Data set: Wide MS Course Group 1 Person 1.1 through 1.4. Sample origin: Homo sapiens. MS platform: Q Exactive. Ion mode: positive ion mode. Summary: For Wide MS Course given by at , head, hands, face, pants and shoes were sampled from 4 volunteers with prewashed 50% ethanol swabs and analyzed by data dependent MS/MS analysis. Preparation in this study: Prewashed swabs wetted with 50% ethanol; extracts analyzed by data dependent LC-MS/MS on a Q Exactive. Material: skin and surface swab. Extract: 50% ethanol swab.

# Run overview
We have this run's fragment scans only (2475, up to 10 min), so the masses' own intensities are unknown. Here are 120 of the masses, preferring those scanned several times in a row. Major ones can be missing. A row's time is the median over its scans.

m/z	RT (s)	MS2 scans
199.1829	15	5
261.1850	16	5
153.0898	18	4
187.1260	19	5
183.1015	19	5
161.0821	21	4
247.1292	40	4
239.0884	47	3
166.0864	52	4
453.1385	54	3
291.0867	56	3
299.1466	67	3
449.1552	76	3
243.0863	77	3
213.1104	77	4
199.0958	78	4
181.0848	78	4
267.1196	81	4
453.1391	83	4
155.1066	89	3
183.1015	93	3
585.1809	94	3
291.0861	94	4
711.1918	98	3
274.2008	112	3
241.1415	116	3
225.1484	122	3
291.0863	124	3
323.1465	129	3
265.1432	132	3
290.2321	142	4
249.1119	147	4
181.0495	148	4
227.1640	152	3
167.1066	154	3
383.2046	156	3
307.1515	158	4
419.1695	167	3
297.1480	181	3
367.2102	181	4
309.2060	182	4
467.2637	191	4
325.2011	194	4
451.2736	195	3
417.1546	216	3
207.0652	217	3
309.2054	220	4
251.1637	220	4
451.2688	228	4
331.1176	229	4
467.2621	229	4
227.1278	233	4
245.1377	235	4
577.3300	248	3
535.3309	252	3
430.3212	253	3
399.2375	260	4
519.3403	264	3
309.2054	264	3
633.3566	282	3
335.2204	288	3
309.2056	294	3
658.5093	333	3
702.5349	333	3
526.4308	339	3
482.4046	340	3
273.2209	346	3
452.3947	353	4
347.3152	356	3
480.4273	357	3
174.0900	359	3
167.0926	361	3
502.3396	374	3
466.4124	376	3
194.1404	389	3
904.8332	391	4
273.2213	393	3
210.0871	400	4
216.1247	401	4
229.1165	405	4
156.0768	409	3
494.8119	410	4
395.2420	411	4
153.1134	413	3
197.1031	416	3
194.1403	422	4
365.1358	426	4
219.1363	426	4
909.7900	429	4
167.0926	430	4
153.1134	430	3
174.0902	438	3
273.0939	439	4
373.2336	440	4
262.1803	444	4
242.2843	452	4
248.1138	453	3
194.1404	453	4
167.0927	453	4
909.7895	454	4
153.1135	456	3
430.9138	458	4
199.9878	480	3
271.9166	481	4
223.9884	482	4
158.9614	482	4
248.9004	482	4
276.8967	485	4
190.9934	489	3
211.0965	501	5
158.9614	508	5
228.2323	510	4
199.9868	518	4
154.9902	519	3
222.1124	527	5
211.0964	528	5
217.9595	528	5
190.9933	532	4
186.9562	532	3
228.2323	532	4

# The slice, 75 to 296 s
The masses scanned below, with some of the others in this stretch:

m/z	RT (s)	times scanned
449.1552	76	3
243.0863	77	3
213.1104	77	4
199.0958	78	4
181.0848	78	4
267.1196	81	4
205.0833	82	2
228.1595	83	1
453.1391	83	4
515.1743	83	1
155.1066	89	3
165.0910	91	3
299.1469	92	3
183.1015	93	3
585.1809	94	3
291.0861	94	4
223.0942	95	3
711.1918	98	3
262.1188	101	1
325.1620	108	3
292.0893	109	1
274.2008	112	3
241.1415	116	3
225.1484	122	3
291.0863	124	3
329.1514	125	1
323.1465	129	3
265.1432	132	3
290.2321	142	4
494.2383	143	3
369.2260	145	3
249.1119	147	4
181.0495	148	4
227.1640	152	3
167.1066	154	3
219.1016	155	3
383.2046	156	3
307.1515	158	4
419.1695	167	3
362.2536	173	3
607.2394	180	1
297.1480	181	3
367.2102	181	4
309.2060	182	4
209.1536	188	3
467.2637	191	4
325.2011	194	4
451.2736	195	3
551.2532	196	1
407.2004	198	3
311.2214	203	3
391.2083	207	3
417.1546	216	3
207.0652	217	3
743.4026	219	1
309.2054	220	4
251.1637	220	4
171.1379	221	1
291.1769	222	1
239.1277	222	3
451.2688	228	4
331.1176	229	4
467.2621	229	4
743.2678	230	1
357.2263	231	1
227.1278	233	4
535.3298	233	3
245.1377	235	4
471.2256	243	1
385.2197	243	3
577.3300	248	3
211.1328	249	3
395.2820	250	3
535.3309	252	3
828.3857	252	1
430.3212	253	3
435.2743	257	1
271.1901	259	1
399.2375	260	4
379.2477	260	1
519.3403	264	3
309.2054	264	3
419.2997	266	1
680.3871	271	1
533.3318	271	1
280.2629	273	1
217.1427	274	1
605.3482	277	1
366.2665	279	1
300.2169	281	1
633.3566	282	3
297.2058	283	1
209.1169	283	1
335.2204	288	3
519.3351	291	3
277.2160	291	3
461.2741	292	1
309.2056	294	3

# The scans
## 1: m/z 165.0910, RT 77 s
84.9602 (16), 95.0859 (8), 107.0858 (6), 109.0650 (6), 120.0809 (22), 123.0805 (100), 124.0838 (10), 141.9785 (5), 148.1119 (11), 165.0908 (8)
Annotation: Formula candidates: C10H13O2+ 0.80. If C10H13O2+: assigned product ions: 109.0650 C7H9O+, 107.0858 C8H11+, 95.0859 C7H11+. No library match.

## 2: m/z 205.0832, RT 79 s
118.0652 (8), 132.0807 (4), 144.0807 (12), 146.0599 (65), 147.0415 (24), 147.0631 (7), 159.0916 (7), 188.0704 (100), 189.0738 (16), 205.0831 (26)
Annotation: Tentative composition C10H14NaO3+. Some main peaks are unassigned, so the spectrum may be mixed.

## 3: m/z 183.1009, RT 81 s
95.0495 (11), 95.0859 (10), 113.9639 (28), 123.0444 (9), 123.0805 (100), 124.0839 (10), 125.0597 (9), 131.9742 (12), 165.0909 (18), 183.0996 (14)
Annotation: Precursor loses H2O to 165.0909. Peaks explained: 165.0909 C10H13O2+, 95.0495 C6H7O+. C10H15O3+; most likely C10H14O3 as [M+H]+. No structure assigned.

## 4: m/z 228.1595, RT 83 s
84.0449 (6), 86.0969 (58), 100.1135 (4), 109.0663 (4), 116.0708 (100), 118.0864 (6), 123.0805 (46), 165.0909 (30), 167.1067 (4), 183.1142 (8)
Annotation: Assigned ions: 167.1067 C10H15O2+, 165.0909 C10H13O2+, 118.0864 C5H12NO2+, 116.0708 C5H10NO2+, 86.0969 C5H12N+, 84.0449 C4H6NO+. C12H22NO3+; most likely C12H21NO3 as [M+H]+. No structure assigned.

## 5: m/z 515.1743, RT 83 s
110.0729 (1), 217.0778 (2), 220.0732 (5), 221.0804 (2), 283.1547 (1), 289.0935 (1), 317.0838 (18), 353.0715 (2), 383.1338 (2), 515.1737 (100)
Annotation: Precursor loses C5H8O4 to 383.1338. Fragment formulas: 383.1338 C18H23O9+, 317.0838 C11H18NaO9+, 221.0804 C12H13O4+. C21H32NaO13+; most likely C21H32O13 as [M+Na]+. No structure assigned.

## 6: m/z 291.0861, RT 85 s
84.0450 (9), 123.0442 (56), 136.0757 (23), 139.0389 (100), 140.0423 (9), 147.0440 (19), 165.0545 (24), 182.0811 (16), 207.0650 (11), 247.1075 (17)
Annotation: Peaks explained: 165.0545 C9H9O3+, 139.0389 C7H7O3+, 123.0442 C7H7O2+. [M+H]+ of C15H14O6; best candidate, uncertain: epicatechin, Oc1cc(O)c2c(c1)OC(c1ccc(O)c(O)c1)C(O)C2.
Ranked candidates for C15H14O6 [M+H]+: epicatechin, Oc1cc(O)c2c(c1)OC(c1ccc(O)c(O)c1)C(O)C2 (61%); Oc1cc(O)c(CC2OC2c2ccc(O)c(O)c2)c(O)c1 (3%); 2-(2,3-dihydroxyphenyl)-3,4-dihydro-2H-chromene-3,5,7-triol, Oc1cc(O)c2c(c1)OC(c1cccc(O)c1O)C(O)C2 (3%); none of these (33%)

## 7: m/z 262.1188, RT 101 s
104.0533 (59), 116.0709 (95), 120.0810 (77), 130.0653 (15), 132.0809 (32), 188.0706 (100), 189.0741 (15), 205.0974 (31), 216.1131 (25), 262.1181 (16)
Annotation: Precursor loses CH2O2 to 216.1131. Peaks explained: 188.0706 C11H10NO2+, 132.0809 C9H10N+, 120.0810 C8H10N+, 116.0709 C5H10NO2+. [M+H]+ of C13H15N3O3; a weak lead is Glycyl-tryptophan, NCC(=O)NC(Cc1c[nH]c2ccccc12)C(=O)O or something close to it.

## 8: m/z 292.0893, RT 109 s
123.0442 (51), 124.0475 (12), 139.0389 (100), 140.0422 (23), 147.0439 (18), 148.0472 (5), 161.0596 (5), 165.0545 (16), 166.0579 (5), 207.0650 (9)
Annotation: [M+H]+ of C15H14O6, probably epicatechin, Oc1cc(O)c2c(c1)OC(c1ccc(O)c(O)c1)C(O)C2. The selected precursor is its M+1 isotope peak.

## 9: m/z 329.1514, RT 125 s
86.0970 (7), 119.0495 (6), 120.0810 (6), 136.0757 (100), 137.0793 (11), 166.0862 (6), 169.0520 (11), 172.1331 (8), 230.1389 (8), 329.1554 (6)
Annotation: Small ions: 172.1331 C9H18NO2+, 136.0757 C8H10NO+, 120.0810 C8H10N+, 86.0970 C5H12N+. Possible markers: 136.0757 (tyrosine immonium). No confident formula. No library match.

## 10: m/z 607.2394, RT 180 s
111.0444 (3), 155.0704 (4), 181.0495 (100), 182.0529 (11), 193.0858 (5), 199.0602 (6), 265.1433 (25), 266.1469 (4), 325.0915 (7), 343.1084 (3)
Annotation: Peaks explained: 325.0915 C15H17O8+, 265.1433 C15H21O4+, 199.0602 C9H11O5+, 181.0495 C9H9O4+. C30H39O13+; most likely C30H38O13 as [M+H]+. No structure assigned.

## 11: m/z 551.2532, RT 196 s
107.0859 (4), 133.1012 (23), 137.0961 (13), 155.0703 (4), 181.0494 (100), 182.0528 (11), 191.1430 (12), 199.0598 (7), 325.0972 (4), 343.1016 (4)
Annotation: Small ions: 137.0961 C9H13O+, 133.1012 C10H13+. No confident formula. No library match.

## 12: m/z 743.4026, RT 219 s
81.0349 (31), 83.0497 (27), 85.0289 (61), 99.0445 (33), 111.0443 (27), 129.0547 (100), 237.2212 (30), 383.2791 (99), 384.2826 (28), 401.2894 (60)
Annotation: Small ions: 129.0547 C6H9O3+, 111.0443 C6H7O2+, 99.0445 C5H7O2+, 85.0289 C4H5O2+, 83.0497 C5H7O+. No confident formula. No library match.

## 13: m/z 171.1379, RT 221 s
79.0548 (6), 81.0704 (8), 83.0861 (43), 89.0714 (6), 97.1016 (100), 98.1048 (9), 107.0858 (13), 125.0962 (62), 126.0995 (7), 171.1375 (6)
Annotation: Peaks explained: 97.1016 C7H13+, 83.0861 C6H11+. A weak lead: FA 8:1 ethyl ester, C10H18O2, [M+H]+.

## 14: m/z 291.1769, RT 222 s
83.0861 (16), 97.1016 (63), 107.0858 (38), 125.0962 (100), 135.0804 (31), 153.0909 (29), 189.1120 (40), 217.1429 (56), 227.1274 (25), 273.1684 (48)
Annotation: Small ions: 135.0804 C9H11O+, 107.0858 C8H11+, 97.1016 C7H13+, 83.0861 C6H11+. No confident formula. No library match.

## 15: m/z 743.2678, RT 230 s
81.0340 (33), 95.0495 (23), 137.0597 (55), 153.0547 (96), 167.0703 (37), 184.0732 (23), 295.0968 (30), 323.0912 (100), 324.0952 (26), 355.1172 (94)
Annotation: Small ions: 153.0547 C8H9O3+, 95.0495 C6H7O+, 81.0340 C5H5O+. Formula candidates: C41H43O13+ 0.26. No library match.

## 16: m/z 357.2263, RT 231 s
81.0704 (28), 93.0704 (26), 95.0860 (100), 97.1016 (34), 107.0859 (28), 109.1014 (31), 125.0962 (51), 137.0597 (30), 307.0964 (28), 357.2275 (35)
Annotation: Assigned ions: 137.0597 C8H9O2+, 109.1014 C8H13+, 97.1016 C7H13+, 95.0860 C7H11+. C19H33O6+; most likely C19H32O6 as [M+H]+. No structure assigned.

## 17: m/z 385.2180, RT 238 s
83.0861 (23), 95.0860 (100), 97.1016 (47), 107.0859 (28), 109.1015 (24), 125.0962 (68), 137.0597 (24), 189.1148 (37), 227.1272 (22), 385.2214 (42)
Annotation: Small ions: 109.1015 C8H13+, 107.0859 C8H11+, 97.1016 C7H13+, 95.0860 C7H11+, 83.0861 C6H11+. Formula candidates: C15H33N2O9+ 0.09. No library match.

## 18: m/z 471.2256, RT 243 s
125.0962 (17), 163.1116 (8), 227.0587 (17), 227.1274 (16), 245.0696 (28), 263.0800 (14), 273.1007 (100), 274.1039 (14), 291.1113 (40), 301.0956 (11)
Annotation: Small ions: 163.1116 C11H15O+. No confident formula. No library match.

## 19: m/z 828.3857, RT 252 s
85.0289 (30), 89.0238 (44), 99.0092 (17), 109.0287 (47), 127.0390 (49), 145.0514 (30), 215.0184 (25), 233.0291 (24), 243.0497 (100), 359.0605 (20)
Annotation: Fragments: 243.0497 C10H11O7+, 215.0184 C8H7O7+, 127.0390 C6H7O3+, 109.0287 C6H5O2+, 89.0238 C3H5O3+, 85.0289 C4H5O2+. Tentative composition C36H62NO20+.

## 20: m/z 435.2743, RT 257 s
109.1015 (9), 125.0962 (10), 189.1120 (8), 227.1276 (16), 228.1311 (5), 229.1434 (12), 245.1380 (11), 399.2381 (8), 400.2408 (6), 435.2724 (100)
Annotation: Assigned ions: 245.1380 C12H21O5+, 229.1434 C12H21O4+, 227.1276 C12H19O4+. The ion is best explained as C25H39O6+.

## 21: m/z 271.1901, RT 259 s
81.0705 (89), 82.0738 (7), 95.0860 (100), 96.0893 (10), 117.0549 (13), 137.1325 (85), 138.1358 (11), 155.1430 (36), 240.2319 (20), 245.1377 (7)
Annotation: Peaks explained: 155.1430 C10H19O+, 137.1325 C10H17+, 95.0860 C7H11+, 81.0705 C6H9+. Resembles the [M+H]+ spectrum of FA 12:1;O (m/z 215.1642); the precursor differs by +C3H4O. Ion C15H27O4+, neutral C15H26O4. The link is tentative.

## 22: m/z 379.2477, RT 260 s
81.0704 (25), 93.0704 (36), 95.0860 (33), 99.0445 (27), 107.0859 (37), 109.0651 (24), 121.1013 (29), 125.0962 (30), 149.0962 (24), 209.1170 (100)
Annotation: Peaks explained: 209.1170 C12H17O3+, 107.0859 C8H11+, 95.0860 C7H11+, 93.0704 C7H9+. C22H35O5+; most likely C22H34O5 as [M+H]+. No structure assigned.

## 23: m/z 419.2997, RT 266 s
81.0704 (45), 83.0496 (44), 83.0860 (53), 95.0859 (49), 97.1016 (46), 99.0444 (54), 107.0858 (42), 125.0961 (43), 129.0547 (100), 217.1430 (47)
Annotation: Formula candidates: C22H43O7+ 0.80. The first would be C22H42O7 as [M+H]+. If C22H43O7+: fragments: 129.0547 C6H9O3+, 99.0444 C5H7O2+, 95.0859 C7H11+, 83.0860 C6H11+. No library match.

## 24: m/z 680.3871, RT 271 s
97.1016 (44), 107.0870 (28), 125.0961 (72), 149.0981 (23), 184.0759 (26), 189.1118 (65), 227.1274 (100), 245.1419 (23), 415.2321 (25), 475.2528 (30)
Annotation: Assigned product ions: 475.2528 C23H39O10+, 227.1274 C12H19O4+, 189.1118 C9H17O4+, 97.1016 C7H13+. The ion is C32H58NO14+.

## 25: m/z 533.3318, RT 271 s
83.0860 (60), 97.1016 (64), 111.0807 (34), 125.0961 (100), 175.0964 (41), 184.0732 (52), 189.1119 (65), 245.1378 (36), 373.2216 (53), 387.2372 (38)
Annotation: Assigned ions: 373.2216 C19H33O7+, 189.1119 C9H17O4+, 97.1016 C7H13+, 83.0860 C6H11+. Ion C27H49O10+; neutral C27H48O10, RDBE 4; structure open.

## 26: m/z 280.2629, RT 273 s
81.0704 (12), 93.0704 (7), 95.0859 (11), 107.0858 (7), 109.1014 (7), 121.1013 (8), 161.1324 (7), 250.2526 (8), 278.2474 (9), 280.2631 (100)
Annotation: Fragment formulas: 250.2526 C17H32N+, 121.1013 C9H13+, 109.1014 C8H13+, 95.0859 C7H11+, 93.0704 C7H9+, 81.0704 C6H9+. The ion is C18H34NO+.

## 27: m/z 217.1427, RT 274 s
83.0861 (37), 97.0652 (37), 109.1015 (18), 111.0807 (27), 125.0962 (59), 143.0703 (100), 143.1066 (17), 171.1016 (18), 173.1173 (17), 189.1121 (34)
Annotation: Precursor loses C2H4 to 189.1121, C2H6O to 171.1016. Fragments: 143.0703 C7H11O3+, 83.0861 C6H11+. Tentative composition C11H21O4+.

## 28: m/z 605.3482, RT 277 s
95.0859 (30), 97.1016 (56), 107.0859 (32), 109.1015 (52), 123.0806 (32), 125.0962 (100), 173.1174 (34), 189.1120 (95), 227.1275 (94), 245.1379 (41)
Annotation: Assigned ions: 227.1275 C12H19O4+, 189.1120 C9H17O4+. Formula only (level 4): C37H48O7, [M+H]+.

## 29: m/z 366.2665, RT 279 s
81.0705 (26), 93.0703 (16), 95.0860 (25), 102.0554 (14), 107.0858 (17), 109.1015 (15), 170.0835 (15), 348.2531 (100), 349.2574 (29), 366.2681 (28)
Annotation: Small ions: 109.1015 C8H13+, 107.0858 C8H11+, 95.0860 C7H11+, 93.0703 C7H9+, 81.0705 C6H9+. No confident formula. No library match.

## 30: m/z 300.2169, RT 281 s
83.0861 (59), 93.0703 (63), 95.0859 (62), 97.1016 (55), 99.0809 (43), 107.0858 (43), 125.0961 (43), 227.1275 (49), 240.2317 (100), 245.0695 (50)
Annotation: Assigned product ions: 95.0859 C7H11+, 93.0703 C7H9+, 83.0861 C6H11+. The ion is C16H30NO4+.

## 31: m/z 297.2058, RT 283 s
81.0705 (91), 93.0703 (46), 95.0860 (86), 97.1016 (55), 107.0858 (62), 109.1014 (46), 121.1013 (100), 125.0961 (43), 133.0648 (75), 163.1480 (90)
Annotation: Peaks explained: 121.1013 C9H13+, 81.0705 C6H9+. The ion is C17H29O4+.

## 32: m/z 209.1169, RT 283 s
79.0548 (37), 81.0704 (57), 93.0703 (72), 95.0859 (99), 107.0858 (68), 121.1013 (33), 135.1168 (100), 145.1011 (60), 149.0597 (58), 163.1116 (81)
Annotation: Fragment formulas: 163.1116 C11H15O+, 135.1168 C10H15+, 95.0859 C7H11+, 93.0703 C7H9+. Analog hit: Dihydroactinidiolide | CC1(C)CCCC2(C)OC(=O)C=C12 | [M+H]+ | delta +27.9949 | +CO. So [M+H]+ of C12H16O3. The link is tentative.

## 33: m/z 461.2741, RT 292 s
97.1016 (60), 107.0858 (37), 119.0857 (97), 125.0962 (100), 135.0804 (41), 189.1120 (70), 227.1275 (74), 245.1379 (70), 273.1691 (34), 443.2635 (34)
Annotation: Fragment formulas: 227.1275 C12H19O4+, 119.0857 C9H11+. C23H41O9+; most likely C23H40O9 as [M+H]+. No structure assigned. Class: Glycerolipids.

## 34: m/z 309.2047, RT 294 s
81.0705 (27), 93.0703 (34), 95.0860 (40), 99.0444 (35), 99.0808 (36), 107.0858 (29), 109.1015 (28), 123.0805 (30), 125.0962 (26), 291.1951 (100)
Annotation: Assigned ions: 291.1951 C18H27O3+, 95.0860 C7H11+. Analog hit: FA 18:2;O3 | [M+H-2H2O]+ | delta +15.9949 | +O. That gives C18H29O4+. Treat the relationship as a lead only.

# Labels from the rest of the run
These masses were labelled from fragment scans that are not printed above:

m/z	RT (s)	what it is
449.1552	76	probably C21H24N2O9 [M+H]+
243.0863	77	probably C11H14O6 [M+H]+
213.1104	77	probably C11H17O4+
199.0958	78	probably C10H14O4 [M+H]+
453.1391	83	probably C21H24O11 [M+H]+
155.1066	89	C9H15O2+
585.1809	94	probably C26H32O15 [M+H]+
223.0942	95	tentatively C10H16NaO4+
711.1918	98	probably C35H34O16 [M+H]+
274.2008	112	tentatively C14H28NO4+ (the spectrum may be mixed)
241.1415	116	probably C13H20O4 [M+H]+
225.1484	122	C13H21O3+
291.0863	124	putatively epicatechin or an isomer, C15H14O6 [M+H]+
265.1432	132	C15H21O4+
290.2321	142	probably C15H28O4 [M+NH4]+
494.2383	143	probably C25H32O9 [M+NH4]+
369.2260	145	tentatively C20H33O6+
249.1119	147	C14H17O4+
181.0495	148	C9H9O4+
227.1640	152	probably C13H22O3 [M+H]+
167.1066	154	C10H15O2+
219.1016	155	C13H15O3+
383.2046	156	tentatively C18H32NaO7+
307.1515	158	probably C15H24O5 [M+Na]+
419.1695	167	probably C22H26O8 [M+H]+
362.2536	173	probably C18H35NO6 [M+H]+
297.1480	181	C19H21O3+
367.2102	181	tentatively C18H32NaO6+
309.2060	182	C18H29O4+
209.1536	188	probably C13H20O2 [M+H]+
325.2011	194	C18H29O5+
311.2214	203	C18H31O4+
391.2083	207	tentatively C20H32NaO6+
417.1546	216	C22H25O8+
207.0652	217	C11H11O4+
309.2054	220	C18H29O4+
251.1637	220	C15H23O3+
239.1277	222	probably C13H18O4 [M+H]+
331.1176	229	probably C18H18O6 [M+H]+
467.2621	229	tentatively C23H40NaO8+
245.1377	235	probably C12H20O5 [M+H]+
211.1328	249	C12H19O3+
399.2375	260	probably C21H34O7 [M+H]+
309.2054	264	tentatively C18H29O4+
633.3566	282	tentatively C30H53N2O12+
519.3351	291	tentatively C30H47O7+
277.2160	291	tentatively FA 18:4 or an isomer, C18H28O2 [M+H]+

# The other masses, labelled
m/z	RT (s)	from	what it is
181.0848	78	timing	probably [M+H-H2O]+ of the molecule that gives 199.0958 (C10H14O4)
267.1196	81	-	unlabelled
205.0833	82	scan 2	tentatively C10H14NaO3+ (the spectrum may be mixed)
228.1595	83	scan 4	probably C12H21NO3 [M+H]+
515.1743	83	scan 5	probably C21H32O13 [M+Na]+
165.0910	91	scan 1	unlabelled
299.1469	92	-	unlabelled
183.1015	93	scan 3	probably C10H14O3 [M+H]+
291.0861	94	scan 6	tentatively epicatechin, C15H14O6 [M+H]+
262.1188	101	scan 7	tentatively Glycyl-tryptophan or an isomer, C13H15N3O3 [M+H]+
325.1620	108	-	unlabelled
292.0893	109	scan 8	perhaps an isotope peak of C15H15O6+
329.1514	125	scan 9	unlabelled
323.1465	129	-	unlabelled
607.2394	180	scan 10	probably C30H38O13 [M+H]+
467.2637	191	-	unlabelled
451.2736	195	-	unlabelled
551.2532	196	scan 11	unlabelled
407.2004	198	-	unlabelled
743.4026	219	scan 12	unlabelled
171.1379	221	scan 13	tentatively FA 8:1 ethyl ester, C10H18O2 [M+H]+
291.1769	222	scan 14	unlabelled
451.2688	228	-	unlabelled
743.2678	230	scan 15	unlabelled
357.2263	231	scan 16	probably C19H32O6 [M+H]+
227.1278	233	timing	probably [M+H-H2O]+ of the molecule that gives 245.1377 (C12H20O5)
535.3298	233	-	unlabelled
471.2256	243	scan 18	unlabelled
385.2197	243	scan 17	unlabelled
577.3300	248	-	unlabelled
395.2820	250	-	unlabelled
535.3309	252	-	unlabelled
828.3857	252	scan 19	tentatively C36H62NO20+
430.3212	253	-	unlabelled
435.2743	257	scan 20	C25H39O6+
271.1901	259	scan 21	probably C15H26O4 [M+H]+
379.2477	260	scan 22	probably C22H34O5 [M+H]+
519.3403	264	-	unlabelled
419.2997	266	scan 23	unlabelled
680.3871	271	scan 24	C32H58NO14+
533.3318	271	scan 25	C27H49O10+
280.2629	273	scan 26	C18H34NO+
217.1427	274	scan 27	tentatively C11H21O4+
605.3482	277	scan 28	probably C37H48O7 [M+H]+
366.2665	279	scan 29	unlabelled
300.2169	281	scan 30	C16H30NO4+
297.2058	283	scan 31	C17H29O4+
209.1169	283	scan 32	probably C12H16O3 [M+H]+
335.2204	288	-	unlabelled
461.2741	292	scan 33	probably C23H40O9 [M+H]+
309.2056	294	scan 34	C18H29O4+

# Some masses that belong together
- At 78 s, 2 masses probably come from one molecule, C10H14O4: 199.0958 [M+H]+ and 181.0848 [M+H-H2O]+.
- At 235 s, 2 masses probably come from one molecule, C12H20O5: 245.1377 [M+H]+ and 227.1278 [M+H-H2O]+.